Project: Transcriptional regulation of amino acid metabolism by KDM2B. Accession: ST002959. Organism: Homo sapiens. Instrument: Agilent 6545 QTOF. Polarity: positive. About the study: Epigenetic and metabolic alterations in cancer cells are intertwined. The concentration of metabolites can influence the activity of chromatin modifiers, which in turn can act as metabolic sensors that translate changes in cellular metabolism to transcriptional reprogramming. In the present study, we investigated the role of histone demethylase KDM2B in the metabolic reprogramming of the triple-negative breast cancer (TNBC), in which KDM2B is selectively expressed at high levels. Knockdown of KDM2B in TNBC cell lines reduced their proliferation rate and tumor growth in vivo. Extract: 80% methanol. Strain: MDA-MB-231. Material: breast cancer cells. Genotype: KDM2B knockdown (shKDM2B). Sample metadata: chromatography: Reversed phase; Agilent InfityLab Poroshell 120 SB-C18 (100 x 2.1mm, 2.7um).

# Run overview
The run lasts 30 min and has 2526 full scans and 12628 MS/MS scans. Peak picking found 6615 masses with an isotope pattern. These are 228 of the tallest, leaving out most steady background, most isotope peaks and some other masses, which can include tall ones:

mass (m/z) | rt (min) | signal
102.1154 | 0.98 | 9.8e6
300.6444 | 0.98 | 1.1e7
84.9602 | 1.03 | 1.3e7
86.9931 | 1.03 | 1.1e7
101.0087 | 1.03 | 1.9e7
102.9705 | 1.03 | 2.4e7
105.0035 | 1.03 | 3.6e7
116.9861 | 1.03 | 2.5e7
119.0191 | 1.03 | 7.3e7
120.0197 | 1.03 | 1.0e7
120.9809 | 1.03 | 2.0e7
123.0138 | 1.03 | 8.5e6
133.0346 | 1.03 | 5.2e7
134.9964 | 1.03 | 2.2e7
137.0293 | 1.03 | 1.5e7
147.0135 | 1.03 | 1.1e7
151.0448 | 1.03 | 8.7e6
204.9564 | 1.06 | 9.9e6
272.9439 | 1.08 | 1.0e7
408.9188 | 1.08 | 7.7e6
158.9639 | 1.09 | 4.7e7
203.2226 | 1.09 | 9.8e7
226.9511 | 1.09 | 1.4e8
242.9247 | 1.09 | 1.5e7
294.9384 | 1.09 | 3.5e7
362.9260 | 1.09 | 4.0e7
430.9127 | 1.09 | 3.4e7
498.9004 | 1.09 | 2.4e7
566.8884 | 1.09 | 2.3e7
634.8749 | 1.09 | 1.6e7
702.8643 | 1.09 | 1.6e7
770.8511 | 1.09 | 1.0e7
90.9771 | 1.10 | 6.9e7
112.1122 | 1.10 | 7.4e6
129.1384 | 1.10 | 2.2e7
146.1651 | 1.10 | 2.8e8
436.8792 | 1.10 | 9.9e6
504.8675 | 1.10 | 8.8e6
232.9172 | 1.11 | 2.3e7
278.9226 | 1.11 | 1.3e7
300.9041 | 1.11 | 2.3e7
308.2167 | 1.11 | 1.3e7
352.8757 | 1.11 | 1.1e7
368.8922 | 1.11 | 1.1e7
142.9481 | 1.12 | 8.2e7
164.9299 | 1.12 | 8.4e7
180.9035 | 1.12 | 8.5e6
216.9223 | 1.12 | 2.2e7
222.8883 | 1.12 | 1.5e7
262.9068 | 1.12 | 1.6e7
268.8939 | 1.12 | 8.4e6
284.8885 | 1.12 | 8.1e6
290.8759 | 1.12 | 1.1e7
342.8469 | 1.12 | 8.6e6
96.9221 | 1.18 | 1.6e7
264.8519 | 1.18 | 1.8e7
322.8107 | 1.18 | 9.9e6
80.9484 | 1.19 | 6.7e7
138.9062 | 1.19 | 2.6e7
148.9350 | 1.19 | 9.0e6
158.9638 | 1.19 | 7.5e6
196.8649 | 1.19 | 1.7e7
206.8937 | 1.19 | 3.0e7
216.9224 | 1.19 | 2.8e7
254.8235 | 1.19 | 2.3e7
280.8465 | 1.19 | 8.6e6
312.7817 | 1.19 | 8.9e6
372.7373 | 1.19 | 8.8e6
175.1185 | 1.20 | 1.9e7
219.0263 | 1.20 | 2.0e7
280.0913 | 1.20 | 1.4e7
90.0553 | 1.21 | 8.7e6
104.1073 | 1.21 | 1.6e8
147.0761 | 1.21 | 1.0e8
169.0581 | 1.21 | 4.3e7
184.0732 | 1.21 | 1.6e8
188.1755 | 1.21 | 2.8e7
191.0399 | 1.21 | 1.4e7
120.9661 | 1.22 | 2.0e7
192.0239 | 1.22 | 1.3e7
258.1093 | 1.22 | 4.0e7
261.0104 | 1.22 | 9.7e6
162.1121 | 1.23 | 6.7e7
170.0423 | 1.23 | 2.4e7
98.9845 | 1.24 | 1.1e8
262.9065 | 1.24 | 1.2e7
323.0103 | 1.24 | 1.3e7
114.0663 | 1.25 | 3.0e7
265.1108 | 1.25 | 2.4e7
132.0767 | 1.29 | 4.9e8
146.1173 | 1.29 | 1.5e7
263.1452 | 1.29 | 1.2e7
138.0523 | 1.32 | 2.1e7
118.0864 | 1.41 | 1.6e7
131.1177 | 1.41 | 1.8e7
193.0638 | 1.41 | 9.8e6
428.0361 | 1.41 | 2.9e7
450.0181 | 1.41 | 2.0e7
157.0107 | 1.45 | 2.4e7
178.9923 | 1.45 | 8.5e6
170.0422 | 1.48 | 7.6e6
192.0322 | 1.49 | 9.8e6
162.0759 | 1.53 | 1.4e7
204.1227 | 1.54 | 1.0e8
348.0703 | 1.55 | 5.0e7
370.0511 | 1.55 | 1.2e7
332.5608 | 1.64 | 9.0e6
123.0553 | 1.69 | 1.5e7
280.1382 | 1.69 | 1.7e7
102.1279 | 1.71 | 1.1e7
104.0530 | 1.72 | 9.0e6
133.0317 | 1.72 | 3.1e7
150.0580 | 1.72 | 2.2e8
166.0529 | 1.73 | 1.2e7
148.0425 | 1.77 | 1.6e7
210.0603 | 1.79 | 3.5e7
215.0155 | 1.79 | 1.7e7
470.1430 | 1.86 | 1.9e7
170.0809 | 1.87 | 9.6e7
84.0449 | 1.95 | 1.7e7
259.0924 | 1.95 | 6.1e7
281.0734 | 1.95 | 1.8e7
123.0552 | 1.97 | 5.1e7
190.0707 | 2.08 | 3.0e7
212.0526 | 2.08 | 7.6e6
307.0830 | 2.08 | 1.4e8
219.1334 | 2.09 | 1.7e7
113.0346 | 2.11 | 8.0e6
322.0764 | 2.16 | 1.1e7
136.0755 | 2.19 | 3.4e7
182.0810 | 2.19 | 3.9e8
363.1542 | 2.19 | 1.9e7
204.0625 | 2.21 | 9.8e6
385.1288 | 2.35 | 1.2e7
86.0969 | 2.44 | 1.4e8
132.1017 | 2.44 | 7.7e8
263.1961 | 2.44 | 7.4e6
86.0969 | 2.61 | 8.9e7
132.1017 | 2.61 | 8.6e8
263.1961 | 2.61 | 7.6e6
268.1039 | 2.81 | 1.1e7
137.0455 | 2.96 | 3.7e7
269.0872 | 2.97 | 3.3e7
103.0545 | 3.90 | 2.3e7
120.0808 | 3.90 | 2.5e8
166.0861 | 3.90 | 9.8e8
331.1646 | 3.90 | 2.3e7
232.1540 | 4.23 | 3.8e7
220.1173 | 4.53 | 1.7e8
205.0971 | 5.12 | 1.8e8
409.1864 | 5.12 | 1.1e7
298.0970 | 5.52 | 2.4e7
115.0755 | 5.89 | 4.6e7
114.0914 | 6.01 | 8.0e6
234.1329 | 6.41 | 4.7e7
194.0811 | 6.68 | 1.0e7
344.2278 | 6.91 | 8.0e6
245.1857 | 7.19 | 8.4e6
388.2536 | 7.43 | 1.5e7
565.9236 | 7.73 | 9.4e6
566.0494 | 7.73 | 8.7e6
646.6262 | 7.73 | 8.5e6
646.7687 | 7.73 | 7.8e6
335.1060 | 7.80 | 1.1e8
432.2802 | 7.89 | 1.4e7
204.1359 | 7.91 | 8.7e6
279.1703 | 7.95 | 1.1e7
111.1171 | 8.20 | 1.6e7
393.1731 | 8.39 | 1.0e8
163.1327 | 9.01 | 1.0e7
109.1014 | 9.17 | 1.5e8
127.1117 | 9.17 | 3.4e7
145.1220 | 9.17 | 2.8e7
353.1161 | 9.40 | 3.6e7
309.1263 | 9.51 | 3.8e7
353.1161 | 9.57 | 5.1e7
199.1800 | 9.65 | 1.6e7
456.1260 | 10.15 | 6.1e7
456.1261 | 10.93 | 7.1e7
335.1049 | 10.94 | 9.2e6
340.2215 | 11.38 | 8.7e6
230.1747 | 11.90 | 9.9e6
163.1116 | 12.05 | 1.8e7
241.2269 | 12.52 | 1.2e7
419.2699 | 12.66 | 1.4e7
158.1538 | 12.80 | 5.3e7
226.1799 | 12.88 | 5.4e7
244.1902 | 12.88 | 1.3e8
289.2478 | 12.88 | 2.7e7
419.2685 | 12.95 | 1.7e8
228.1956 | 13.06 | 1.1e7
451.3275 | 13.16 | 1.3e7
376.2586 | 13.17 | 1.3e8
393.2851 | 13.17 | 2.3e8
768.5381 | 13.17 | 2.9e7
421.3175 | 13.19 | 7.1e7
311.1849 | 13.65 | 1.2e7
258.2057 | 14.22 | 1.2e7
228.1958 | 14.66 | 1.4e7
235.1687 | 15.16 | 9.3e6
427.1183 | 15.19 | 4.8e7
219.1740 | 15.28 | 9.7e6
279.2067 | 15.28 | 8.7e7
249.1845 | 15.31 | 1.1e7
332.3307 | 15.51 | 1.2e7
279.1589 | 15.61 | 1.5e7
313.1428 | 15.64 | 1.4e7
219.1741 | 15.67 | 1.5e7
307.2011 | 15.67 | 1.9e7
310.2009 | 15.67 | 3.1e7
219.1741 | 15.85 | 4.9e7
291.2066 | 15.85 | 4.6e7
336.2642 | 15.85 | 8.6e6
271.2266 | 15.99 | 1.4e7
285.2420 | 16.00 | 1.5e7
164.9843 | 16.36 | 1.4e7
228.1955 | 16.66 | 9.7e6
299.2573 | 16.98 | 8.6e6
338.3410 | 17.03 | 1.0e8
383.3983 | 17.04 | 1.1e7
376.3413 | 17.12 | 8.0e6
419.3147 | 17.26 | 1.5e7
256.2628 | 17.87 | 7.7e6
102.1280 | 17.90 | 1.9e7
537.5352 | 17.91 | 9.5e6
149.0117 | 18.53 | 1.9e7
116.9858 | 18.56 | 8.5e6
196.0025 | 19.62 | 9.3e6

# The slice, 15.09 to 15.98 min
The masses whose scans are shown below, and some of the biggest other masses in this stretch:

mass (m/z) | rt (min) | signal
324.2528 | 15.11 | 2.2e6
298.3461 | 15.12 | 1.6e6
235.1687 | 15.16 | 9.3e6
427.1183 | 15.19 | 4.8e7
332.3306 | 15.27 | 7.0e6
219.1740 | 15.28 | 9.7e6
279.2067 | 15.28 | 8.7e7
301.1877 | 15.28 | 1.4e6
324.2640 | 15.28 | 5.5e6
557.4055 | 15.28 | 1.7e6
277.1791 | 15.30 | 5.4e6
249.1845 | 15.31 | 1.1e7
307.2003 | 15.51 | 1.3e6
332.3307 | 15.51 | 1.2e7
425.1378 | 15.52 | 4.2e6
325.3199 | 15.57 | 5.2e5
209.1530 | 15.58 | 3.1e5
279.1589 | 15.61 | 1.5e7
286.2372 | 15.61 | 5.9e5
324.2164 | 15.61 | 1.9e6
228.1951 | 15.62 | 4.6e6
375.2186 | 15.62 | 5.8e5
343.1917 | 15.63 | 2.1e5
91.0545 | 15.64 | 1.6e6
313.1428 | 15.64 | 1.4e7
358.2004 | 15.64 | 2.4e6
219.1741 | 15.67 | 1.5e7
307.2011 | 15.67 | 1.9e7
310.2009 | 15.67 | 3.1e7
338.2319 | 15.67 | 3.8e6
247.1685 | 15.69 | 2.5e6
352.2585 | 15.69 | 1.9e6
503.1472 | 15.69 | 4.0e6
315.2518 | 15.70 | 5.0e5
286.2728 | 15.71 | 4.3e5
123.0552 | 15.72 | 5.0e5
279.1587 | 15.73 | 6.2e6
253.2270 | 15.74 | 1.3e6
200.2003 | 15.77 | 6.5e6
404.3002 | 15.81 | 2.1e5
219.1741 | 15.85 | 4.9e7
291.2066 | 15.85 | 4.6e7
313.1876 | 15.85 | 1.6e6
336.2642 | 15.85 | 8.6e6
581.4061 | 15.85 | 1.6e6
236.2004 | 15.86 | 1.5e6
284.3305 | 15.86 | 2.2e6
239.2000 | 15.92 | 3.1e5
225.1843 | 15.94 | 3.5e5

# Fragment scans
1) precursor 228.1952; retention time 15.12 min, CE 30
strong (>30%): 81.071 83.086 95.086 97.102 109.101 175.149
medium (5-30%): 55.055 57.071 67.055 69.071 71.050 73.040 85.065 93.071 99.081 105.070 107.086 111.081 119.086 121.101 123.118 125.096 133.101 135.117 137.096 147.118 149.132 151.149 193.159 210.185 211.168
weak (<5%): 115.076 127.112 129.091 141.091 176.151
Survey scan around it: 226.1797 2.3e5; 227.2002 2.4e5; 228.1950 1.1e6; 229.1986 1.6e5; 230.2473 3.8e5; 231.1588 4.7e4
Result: Composition C13H26NO2+; not identified further. Confidence 1.00.
Peak assignments: 55.055: C4H7+ (loss of C9H19NO2); 57.071: C4H9+ (loss of C9H17NO2); 67.055: C5H7+ (loss of C8H19NO2); 69.071: C5H9+ (loss of C8H17NO2); 71.050: C4H7O+ (loss of C9H19NO); 81.071: C6H9+ (loss of C7H17NO2); 83.086: C6H11+ (loss of C7H15NO2); 85.065: C5H9O+ (loss of C8H17NO); 93.071: C7H9+; 95.086: C7H11+ (loss of C6H15NO2); 97.102: C7H13+ (loss of C6H13NO2); 99.081: C6H11O+ (loss of C7H15NO); 105.070: C8H9+; 107.086: C8H11+; 109.101: C8H13+ (loss of C5H13NO2); 111.081: C7H11O+ (loss of C6H15NO); 115.076: C6H11O2+ (loss of C7H15N); 119.086: C9H11+; 121.101: C9H13+; 123.118: C9H15+ (loss of C4H11NO2); 125.096: C8H13O+ (loss of C5H13NO); 127.112: C8H15O+ (loss of C5H11NO); 129.091: C7H13O2+ (loss of C6H13N); 133.101: C10H13+; 135.117: C10H15+; 141.091: C8H13O2+ (loss of C5H13N); 147.118: C11H15+; 151.149: C11H19+ (loss of C2H7NO2); 175.149: C13H19+ (loss of 2 H2O + NH3); 193.159: C13H21O+ (loss of H2O + NH3); 210.185: C13H24NO+ (loss of H2O)

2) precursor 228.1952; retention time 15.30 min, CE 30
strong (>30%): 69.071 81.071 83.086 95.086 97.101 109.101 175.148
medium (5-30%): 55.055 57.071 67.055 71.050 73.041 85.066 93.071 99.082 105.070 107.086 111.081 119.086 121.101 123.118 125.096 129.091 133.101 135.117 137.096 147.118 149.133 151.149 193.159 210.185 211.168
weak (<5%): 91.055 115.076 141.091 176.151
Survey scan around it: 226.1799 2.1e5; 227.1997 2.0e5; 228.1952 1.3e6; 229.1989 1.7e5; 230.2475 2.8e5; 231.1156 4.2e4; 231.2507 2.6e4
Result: Composition C13H26NO2+; not identified further. Confidence 1.00. Class: Fatty Acyls.
Peak assignments: 55.055: C4H7+ (loss of C9H19NO2); 57.071: C4H9+ (loss of C9H17NO2); 67.055: C5H7+ (loss of C8H19NO2); 69.071: C5H9+ (loss of C8H17NO2); 71.050: C4H7O+ (loss of C9H19NO); 81.071: C6H9+ (loss of C7H17NO2); 83.086: C6H11+ (loss of C7H15NO2); 85.066: C5H9O+ (loss of C8H17NO); 91.055: C7H7+; 93.071: C7H9+; 95.086: C7H11+ (loss of C6H15NO2); 97.101: C7H13+ (loss of C6H13NO2); 99.082: C6H11O+ (loss of C7H15NO); 105.070: C8H9+; 107.086: C8H11+; 109.101: C8H13+ (loss of C5H13NO2); 111.081: C7H11O+ (loss of C6H15NO); 115.076: C6H11O2+ (loss of C7H15N); 119.086: C9H11+; 121.101: C9H13+; 123.118: C9H15+ (loss of C4H11NO2); 125.096: C8H13O+ (loss of C5H13NO); 129.091: C7H13O2+ (loss of C6H13N); 133.101: C10H13+; 135.117: C10H15+; 141.091: C8H13O2+ (loss of C5H13N); 147.118: C11H15+; 149.133: C11H17+; 151.149: C11H19+ (loss of C2H7NO2); 175.148: C13H19+ (loss of 2 H2O + NH3); 193.159: C13H21O+ (loss of H2O + NH3)

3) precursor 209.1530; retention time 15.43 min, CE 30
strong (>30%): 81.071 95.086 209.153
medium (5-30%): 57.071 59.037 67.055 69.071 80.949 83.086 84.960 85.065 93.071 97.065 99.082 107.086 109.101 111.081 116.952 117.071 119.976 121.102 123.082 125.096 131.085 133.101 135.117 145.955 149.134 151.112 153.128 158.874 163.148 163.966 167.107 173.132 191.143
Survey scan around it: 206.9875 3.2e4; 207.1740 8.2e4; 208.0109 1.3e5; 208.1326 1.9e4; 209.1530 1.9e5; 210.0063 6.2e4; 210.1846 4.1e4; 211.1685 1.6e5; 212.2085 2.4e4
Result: Composition C13H21O2+; not identified further. Confidence 1.00.
Peak assignments: 57.071: C4H9+ (loss of C9H12O2); 67.055: C5H7+ (loss of C8H14O2); 69.071: C5H9+ (loss of C8H12O2); 81.071: C6H9+ (loss of C7H12O2); 83.086: C6H11+ (loss of C7H10O2); 85.065: C5H9O+ (loss of C8H12O); 93.071: C7H9+ (loss of C6H12O2); 95.086: C7H11+ (loss of C6H10O2); 97.065: C6H9O+ (loss of C7H12O); 99.082: C6H11O+ (loss of C7H10O); 107.086: C8H11+ (loss of C5H10O2); 109.101: C8H13+ (loss of C5H8O2); 111.081: C7H11O+ (loss of C6H10O); 121.102: C9H13+ (loss of C4H8O2); 123.082: C8H11O+ (loss of C5H10O); 125.096: C8H13O+ (loss of C5H8O); 131.085: C10H11+; 133.101: C10H13+ (loss of C3H8O2); 135.117: C10H15+ (loss of C3H6O2); 149.134: C11H17+ (loss of C2H4O2); 151.112: C10H15O+ (loss of C3H6O); 153.128: C10H17O+ (loss of C3H4O); 163.148: C12H19+ (loss of CH2O2); 167.107: C10H15O2+ (loss of C3H6); 173.132: C13H17+ (loss of 2 H2O); 191.143: C13H19O+ (loss of H2O); 209.153: C13H21O2+ (precursor)

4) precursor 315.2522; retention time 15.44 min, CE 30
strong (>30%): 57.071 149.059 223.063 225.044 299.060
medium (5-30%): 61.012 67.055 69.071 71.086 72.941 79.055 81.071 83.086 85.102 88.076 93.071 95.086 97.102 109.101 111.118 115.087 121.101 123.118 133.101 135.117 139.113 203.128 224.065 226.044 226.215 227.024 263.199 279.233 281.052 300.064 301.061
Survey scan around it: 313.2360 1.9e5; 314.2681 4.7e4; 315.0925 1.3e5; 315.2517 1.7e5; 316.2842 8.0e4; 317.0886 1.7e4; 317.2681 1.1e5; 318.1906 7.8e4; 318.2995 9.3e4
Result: Losses from the precursor: 2 H2O to 279.233. Small ions: 139.113 C9H15O+, 115.087 C5H11N2O+, 111.118 C8H15+, 109.101 C8H13+, 97.102 C7H13+, 95.086 C7H11+, 93.071 C7H9+, 88.076 C4H10NO+, 85.102 C6H13+, 83.086 C6H11+, 81.071 C6H9+, 79.055 C6H7+, 71.086 C5H11+, 69.071 C5H9+. Formula: undetermined. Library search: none.

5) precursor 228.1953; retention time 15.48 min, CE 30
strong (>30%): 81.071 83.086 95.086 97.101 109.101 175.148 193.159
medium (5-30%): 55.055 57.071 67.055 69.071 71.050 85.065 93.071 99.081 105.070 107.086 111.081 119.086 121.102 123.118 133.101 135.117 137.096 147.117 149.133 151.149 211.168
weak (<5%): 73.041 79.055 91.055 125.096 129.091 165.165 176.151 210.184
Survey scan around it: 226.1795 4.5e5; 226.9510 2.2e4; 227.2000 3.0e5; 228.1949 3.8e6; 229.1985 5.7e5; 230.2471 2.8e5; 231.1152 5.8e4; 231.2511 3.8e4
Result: Composition C13H26NO2+; not identified further. Confidence 1.00. Class: Fatty Acyls.
Peak assignments: 55.055: C4H7+ (loss of C9H19NO2); 57.071: C4H9+ (loss of C9H17NO2); 67.055: C5H7+ (loss of C8H19NO2); 69.071: C5H9+ (loss of C8H17NO2); 71.050: C4H7O+ (loss of C9H19NO); 81.071: C6H9+ (loss of C7H17NO2); 83.086: C6H11+ (loss of C7H15NO2); 85.065: C5H9O+ (loss of C8H17NO); 93.071: C7H9+; 95.086: C7H11+ (loss of C6H15NO2); 97.101: C7H13+ (loss of C6H13NO2); 99.081: C6H11O+ (loss of C7H15NO); 105.070: C8H9+; 107.086: C8H11+; 109.101: C8H13+ (loss of C5H13NO2); 111.081: C7H11O+ (loss of C6H15NO); 119.086: C9H11+; 121.102: C9H13+; 123.118: C9H15+ (loss of C4H11NO2); 125.096: C8H13O+ (loss of C5H13NO); 129.091: C7H13O2+ (loss of C6H13N); 133.101: C10H13+; 135.117: C10H15+; 147.117: C11H15+; 149.133: C11H17+; 151.149: C11H19+ (loss of C2H7NO2); 175.148: C13H19+ (loss of 2 H2O + NH3); 193.159: C13H21O+ (loss of H2O + NH3)

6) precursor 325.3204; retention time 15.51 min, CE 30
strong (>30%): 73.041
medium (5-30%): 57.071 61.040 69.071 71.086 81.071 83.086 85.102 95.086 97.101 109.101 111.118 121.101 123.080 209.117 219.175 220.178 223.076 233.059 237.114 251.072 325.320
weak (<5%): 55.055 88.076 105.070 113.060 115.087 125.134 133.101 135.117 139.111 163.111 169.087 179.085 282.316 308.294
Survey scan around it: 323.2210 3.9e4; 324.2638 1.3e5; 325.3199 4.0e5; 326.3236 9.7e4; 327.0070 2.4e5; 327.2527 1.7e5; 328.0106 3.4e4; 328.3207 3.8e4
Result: Tentative composition C20H41N2O+. This ion alone may not settle the call. Confidence 0.66.
Peak assignments: 55.055: C4H7+; 57.071: C4H9+; 69.071: C5H9+; 71.086: C5H11+; 73.041: C2H5N2O+; 81.071: C6H9+; 83.086: C6H11+; 85.102: C6H13+; 88.076: C4H10NO+; 95.086: C7H11+; 97.101: C7H13+; 109.101: C8H13+; 111.118: C8H15+; 115.087: C5H11N2O+; 121.101: C9H13+; 123.080: C8H11O+; 125.134: C9H17+; 325.320: C20H41N2O+ (precursor)

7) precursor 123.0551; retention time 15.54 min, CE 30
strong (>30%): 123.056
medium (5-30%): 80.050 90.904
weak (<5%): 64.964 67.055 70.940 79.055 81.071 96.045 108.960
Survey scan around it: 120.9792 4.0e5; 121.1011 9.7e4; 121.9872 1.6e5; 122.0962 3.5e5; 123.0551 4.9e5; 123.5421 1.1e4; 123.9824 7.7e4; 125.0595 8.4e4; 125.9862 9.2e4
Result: Composition C6H7N2O+; not identified further. This scan alone may not settle the call.

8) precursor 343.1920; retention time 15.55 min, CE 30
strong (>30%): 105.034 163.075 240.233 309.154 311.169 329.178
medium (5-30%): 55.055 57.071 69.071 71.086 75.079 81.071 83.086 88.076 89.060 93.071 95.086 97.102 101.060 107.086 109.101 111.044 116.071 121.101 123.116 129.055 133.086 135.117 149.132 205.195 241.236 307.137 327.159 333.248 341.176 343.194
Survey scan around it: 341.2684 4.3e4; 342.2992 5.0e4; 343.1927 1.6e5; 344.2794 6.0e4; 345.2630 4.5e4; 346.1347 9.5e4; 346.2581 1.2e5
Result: Small ions: 135.117 C10H15+, 133.086 C6H13O3+, 129.055 C6H9O3+, 116.071 C5H10NO2+, 111.044 C6H7O2+, 109.101 C8H13+, 107.086 C8H11+, 101.060 C5H9O2+, 97.102 C7H13+, 95.086 C7H11+, 93.071 C7H9+, 89.060 C4H9O2+, 88.076 C4H10NO+, 83.086 C6H11+, 81.071 C6H9+, 71.086 C5H11+, 69.071 C5H9+. Formula: undetermined. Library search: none.

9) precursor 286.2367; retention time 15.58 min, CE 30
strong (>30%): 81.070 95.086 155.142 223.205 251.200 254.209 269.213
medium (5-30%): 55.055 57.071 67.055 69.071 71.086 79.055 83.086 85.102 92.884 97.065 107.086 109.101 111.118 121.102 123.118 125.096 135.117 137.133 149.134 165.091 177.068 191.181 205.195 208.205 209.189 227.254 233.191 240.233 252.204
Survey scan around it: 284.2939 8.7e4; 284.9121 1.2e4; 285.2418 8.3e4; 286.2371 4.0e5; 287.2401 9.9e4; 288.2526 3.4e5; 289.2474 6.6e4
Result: Likely formula C16H28O3 ([M+NH4]+, ion C16H32NO3+). Confidence 0.94.
Peak assignments: 55.055: C4H7+; 57.071: C4H9+; 67.055: C5H7+; 69.071: C5H9+; 71.086: C5H11+; 79.055: C6H7+; 81.070: C6H9+; 83.086: C6H11+; 85.102: C6H13+; 95.086: C7H11+ (loss of C9H21NO3); 97.065: C6H9O+ (loss of C10H23NO2); 107.086: C8H11+; 109.101: C8H13+ (loss of C8H19NO3); 111.118: C8H15+ (loss of C8H17NO3); 121.102: C9H13+; 123.118: C9H15+ (loss of C7H17NO3); 125.096: C8H13O+ (loss of C8H19NO2); 135.117: C10H15+; 137.133: C10H17+ (loss of C6H15NO3); 149.134: C11H17+; 191.181: C14H23+; 205.195: C15H25+; 233.191: C16H25O+ (loss of 2 H2O + NH3); 240.233: C15H30NO+ (loss of CH2O2); 269.213: C16H29O3+ (loss of NH3)

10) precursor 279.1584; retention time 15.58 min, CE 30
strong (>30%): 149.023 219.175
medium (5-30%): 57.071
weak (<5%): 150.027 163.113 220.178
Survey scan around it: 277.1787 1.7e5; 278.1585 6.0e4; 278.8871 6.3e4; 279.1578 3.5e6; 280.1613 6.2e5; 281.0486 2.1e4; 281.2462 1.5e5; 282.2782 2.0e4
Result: [M+H]+ of C16H22O4; a weak lead is Dibutyl phthalate, CCCCOC(=O)c1ccccc1C(=O)OCCCC or something close to it. Confidence 0.54. Class: Benzene and substituted derivatives.
Peak assignments: 57.071: C4H9+; 149.023: C8H5O3+ (loss of C8H18O)

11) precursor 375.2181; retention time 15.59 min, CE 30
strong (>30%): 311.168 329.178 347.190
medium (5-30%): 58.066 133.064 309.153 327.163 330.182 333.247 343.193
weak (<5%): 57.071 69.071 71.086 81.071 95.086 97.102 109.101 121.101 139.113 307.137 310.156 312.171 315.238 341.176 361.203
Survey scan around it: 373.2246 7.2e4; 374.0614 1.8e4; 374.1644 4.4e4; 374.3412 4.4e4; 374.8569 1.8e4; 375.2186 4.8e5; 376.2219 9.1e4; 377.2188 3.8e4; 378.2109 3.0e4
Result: Losses from the precursor: CH4O to 343.193, C2H6O to 329.178. Formula: undetermined. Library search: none.

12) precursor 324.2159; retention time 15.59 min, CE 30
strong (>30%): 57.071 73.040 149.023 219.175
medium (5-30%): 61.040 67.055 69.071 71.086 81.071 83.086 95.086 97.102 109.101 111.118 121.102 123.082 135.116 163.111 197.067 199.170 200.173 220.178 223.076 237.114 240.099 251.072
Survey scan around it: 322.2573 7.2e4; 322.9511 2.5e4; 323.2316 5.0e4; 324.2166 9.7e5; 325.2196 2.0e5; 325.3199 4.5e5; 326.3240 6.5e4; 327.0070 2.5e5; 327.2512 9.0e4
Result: Tentative composition C18H30NO4+. Confidence 0.56.
Peak assignments: 57.071: C4H9+; 67.055: C5H7+; 69.071: C5H9+; 71.086: C5H11+; 81.071: C6H9+; 83.086: C6H11+; 95.086: C7H11+; 97.102: C7H13+; 109.101: C8H13+; 111.118: C8H15+; 121.102: C9H13+; 123.082: C8H11O+; 149.023: C8H5O3+; 199.170: C12H23O2+ (loss of C6H7NO2); 219.175: C15H23O+ (loss of C3H7NO3); 237.114: C13H17O4+ (loss of C5H13N)

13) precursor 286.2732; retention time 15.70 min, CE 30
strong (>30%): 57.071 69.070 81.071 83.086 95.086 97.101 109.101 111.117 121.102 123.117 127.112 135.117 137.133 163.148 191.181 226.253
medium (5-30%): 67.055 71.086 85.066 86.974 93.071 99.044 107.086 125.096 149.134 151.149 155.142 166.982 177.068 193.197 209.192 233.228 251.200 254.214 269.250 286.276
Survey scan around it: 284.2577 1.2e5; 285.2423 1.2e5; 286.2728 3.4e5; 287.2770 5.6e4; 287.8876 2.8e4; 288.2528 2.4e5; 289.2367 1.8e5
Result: Composition C17H36NO2+; not identified further. Confidence 0.99.
Peak assignments: 57.071: C4H9+; 67.055: C5H7+; 69.070: C5H9+; 71.086: C5H11+; 81.071: C6H9+; 83.086: C6H11+; 85.066: C5H9O+; 93.071: C7H9+; 95.086: C7H11+; 97.101: C7H13+ (loss of C10H23NO2); 99.044: C5H7O2+; 107.086: C8H11+; 109.101: C8H13+; 111.117: C8H15+ (loss of C9H21NO2); 121.102: C9H13+; 123.117: C9H15+; 125.096: C8H13O+; 127.112: C8H15O+ (loss of C9H21NO); 135.117: C10H15+; 137.133: C10H17+; 149.134: C11H17+; 151.149: C11H19+; 191.181: C14H23+; 226.253: C15H32N+ (loss of C2H4O2); 233.228: C17H29+ (loss of 2 H2O + NH3); 286.276: C17H36NO2+ (precursor)

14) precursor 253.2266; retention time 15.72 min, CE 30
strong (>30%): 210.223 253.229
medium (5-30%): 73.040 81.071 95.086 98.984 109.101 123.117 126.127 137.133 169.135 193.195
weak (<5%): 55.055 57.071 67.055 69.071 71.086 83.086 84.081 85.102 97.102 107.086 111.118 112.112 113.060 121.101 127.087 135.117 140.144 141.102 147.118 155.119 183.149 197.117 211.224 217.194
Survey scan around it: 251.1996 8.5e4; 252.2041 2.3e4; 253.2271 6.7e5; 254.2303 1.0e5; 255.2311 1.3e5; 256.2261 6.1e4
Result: Composition C15H29N2O+; not identified further. This ion alone may not settle the call. Confidence 0.90.
Peak assignments: 57.071: C4H9+ (loss of C11H20N2O); 69.071: C5H9+ (loss of C10H20N2O); 71.086: C5H11+ (loss of C10H18N2O); 73.040: C2H5N2O+ (loss of C13H24); 81.071: C6H9+ (loss of C9H20N2O); 83.086: C6H11+ (loss of C9H18N2O); 84.081: C5H10N+ (loss of C10H19NO); 85.102: C6H13+ (loss of C9H16N2O); 95.086: C7H11+ (loss of C8H18N2O); 97.102: C7H13+ (loss of C8H16N2O); 109.101: C8H13+ (loss of C7H16N2O); 111.118: C8H15+ (loss of C7H14N2O); 112.112: C7H14N+ (loss of C8H15NO); 123.117: C9H15+ (loss of C6H14N2O); 126.127: C8H16N+ (loss of C7H13NO); 127.087: C6H11N2O+ (loss of C9H18); 135.117: C10H15+ (loss of C5H14N2O); 137.133: C10H17+ (loss of C5H12N2O); 140.144: C9H18N+ (loss of C6H11NO); 141.102: C7H13N2O+ (loss of C8H16); 155.119: C8H15N2O+ (loss of C7H14); 169.135: C9H17N2O+ (loss of C6H12); 183.149: C10H19N2O+ (loss of C5H10); 193.195: C14H25+ (loss of CH4N2O); 210.223: C14H28N+ (loss of HNCO); 253.229: C15H29N2O+ (precursor)

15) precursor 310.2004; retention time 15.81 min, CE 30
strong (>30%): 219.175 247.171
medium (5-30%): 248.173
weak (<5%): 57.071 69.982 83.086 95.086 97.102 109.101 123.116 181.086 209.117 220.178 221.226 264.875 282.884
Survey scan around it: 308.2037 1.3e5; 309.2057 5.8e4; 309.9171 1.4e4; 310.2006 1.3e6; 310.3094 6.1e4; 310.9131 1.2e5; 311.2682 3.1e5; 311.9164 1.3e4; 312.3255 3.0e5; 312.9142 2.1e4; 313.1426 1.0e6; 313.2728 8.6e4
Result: Likely formula C17H24O4 ([M+NH4]+, ion C17H28NO4+). Confidence 0.96.
Peak assignments: 109.101: C8H13+; 219.175: C15H23O+ (loss of C2H5NO3); 247.171: C16H23O2+ (loss of CH5NO2)

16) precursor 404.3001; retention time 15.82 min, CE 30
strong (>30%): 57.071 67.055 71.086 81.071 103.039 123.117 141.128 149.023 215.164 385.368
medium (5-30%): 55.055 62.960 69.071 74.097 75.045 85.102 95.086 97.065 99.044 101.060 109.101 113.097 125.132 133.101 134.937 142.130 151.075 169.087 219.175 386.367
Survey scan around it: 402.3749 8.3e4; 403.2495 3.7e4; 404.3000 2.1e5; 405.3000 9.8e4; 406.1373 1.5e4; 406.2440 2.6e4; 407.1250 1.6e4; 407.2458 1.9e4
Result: Likely formula C21H38O6 ([M+NH4]+, ion C21H42NO6+). Confidence 0.95.
Peak assignments: 55.055: C4H7+; 57.071: C4H9+; 67.055: C5H7+; 69.071: C5H9+; 71.086: C5H11+; 75.045: C3H7O2+; 81.071: C6H9+; 85.102: C6H13+; 95.086: C7H11+; 97.065: C6H9O+; 99.044: C5H7O2+; 101.060: C5H9O2+; 103.039: C4H7O3+; 109.101: C8H13+; 113.097: C7H13O+; 123.117: C9H15+; 125.132: C9H17+; 133.101: C10H13+; 141.128: C9H17O+; 149.023: C8H5O3+; 169.087: C9H13O3+; 215.164: C12H23O3+ (loss of C9H19NO3); 219.175: C15H23O+

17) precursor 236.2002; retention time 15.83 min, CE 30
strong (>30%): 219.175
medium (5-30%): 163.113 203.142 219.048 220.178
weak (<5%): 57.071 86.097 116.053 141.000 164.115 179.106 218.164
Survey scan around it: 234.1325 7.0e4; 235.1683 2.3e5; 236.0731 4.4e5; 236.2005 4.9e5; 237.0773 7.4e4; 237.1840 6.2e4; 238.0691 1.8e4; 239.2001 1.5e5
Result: Composition C15H26NO+; not identified further. Confidence 1.00.
Chance of each structure: 2-(aminomethyl)-3,5-ditert-butyl-phenol, CC(C)(C)c1cc(O)c(CN)c(C(C)(C)C)c1 as [M+H]+ (24%); 3,5-Di-tert-butylbenzaldehyde, CC(C)(C)c1cc(C=O)cc(C(C)(C)C)c1 as [M+NH4]+ (21%); 4-(aminomethyl)-2,6-ditert-butylphenol, CC(C)(C)c1cc(CN)cc(C(C)(C)C)c1O as [M+H]+ (10%); not listed (45%)
Peak assignments: 163.113: C11H15O+ (loss of C4H11N); 219.175: C15H23O+ (loss of NH3)

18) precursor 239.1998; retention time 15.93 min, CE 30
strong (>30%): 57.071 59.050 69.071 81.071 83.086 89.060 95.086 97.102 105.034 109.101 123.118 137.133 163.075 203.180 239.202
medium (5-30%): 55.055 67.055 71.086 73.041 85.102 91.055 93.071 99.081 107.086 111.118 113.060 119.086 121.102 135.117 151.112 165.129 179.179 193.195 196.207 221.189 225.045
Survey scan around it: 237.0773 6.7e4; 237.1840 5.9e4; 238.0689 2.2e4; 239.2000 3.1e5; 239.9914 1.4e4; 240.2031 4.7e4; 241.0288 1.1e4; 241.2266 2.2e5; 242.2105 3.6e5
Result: Likely formula C15H26O2 ([M+H]+, ion C15H27O2+). Confidence 0.90.
Peak assignments: 55.055: C4H7+ (loss of C11H20O2); 57.071: C4H9+ (loss of C11H18O2); 59.050: C3H7O+ (loss of C12H20O); 67.055: C5H7+ (loss of C10H20O2); 69.071: C5H9+ (loss of C10H18O2); 71.086: C5H11+ (loss of C10H16O2); 81.071: C6H9+ (loss of C9H18O2); 83.086: C6H11+ (loss of C9H16O2); 85.102: C6H13+ (loss of C9H14O2); 91.055: C7H7+; 93.071: C7H9+ (loss of C8H18O2); 95.086: C7H11+ (loss of C8H16O2); 97.102: C7H13+ (loss of C8H14O2); 99.081: C6H11O+ (loss of C9H16O); 107.086: C8H11+ (loss of C7H16O2); 109.101: C8H13+ (loss of C7H14O2); 111.118: C8H15+ (loss of C7H12O2); 113.060: C6H9O2+ (loss of C9H18); 119.086: C9H11+; 121.102: C9H13+ (loss of C6H14O2); 123.118: C9H15+ (loss of C6H12O2); 135.117: C10H15+ (loss of C5H12O2); 137.133: C10H17+ (loss of C5H10O2); 151.112: C10H15O+ (loss of C5H12O); 165.129: C11H17O+ (loss of C4H10O); 193.195: C14H25+ (loss of CH2O2); 203.180: C15H23+ (loss of 2 H2O); 239.202: C15H27O2+ (precursor)

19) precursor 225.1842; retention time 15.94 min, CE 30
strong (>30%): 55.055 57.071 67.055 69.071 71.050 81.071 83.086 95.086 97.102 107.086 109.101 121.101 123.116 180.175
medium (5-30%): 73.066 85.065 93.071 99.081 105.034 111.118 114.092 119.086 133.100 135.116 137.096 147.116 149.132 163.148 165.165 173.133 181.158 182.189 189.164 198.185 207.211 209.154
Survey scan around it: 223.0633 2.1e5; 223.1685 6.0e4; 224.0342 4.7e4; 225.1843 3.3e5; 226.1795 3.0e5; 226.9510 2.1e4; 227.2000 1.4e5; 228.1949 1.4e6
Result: Composition C14H25O2+; not identified further. Confidence 1.00.
Peak assignments: 55.055: C4H7+ (loss of C10H18O2); 57.071: C4H9+ (loss of C10H16O2); 67.055: C5H7+ (loss of C9H18O2); 69.071: C5H9+ (loss of C9H16O2); 71.050: C4H7O+ (loss of C10H18O); 73.066: C4H9O+ (loss of C10H16O); 81.071: C6H9+ (loss of C8H16O2); 83.086: C6H11+ (loss of C8H14O2); 85.065: C5H9O+ (loss of C9H16O); 93.071: C7H9+ (loss of C7H16O2); 95.086: C7H11+ (loss of C7H14O2); 97.102: C7H13+ (loss of C7H12O2); 99.081: C6H11O+ (loss of C8H14O); 107.086: C8H11+ (loss of C6H14O2); 109.101: C8H13+ (loss of C6H12O2); 111.118: C8H15+ (loss of C6H10O2); 119.086: C9H11+; 121.101: C9H13+ (loss of C5H12O2); 123.116: C9H15+ (loss of C5H10O2); 137.096: C9H13O+ (loss of C5H12O); 163.148: C12H19+ (loss of C2H6O2); 165.165: C12H21+ (loss of C2H4O2); 173.133: C13H17+; 189.164: C14H21+ (loss of 2 H2O); 209.154: C13H21O2+ (loss of CH4)

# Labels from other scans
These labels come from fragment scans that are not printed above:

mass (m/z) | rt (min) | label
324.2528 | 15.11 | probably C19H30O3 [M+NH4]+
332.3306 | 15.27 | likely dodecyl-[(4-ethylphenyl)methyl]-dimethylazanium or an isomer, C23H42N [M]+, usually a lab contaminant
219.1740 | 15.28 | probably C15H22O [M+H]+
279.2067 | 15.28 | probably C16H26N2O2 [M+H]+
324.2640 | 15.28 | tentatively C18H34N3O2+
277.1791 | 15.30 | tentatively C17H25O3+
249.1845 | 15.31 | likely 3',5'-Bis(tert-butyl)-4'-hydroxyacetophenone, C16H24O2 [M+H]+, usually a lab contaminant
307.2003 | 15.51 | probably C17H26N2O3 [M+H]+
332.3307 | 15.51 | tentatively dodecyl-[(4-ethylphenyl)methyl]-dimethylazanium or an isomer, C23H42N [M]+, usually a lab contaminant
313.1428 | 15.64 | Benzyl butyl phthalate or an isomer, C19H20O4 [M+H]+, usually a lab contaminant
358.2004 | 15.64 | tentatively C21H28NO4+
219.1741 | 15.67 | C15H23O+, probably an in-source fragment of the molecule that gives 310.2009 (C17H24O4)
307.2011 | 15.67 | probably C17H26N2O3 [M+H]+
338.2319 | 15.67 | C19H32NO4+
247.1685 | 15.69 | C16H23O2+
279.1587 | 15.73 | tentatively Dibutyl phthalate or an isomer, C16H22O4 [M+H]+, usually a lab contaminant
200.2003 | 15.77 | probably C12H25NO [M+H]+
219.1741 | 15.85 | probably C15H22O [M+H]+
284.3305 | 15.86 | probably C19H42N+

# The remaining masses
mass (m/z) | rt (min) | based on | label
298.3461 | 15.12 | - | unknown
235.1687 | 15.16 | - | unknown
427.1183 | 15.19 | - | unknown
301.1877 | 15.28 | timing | probably [M+Na]+ of the molecule that gives 279.2067 (C16H26N2O2)
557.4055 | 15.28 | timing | probably [2M+H]+ of the molecule that gives 279.2067 (C16H26N2O2)
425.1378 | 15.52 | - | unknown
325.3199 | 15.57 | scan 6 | tentatively C20H41N2O+
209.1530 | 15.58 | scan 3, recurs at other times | C13H21O2+ (perhaps background, or a peak's tail)
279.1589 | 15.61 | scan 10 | tentatively Dibutyl phthalate or an isomer, C16H22O4 [M+H]+, usually a lab contaminant
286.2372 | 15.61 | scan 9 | probably C16H28O3 [M+NH4]+
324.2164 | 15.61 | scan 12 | tentatively C18H30NO4+
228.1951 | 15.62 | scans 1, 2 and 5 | C13H26NO2+
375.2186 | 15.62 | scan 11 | unknown
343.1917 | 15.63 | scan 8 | unknown
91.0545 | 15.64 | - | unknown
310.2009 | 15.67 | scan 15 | probably C17H24O4 [M+NH4]+
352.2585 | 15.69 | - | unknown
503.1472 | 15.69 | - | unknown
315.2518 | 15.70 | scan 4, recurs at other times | unknown (perhaps background, or a peak's tail)
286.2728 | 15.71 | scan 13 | C17H36NO2+
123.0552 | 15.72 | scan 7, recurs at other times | probably C6H7N2O+ (perhaps background, or a peak's tail)
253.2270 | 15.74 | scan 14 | probably C15H29N2O+
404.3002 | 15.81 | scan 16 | probably C21H38O6 [M+NH4]+
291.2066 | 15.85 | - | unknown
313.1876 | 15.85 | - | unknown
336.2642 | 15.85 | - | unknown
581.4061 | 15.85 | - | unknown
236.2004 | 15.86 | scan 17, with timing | probably [M+NH4]+ of the molecule that gives 219.1741 (C15H22O)
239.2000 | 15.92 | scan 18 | probably C15H26O2 [M+H]+
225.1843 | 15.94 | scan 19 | C14H25O2+

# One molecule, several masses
- At 15.28 min, 3 masses probably come from one molecule, C16H26N2O2: 279.2067 [M+H]+, 301.1877 [M+Na]+ and 557.4055 [2M+H]+.
- At 15.67 min, 2 masses probably come from one molecule, C17H24O4: 310.2009 [M+NH4]+ and 219.1741 fragment.
- At 15.85 min, 2 masses probably come from one molecule, C15H22O: 219.1741 [M+H]+ and 236.2004 [M+NH4]+.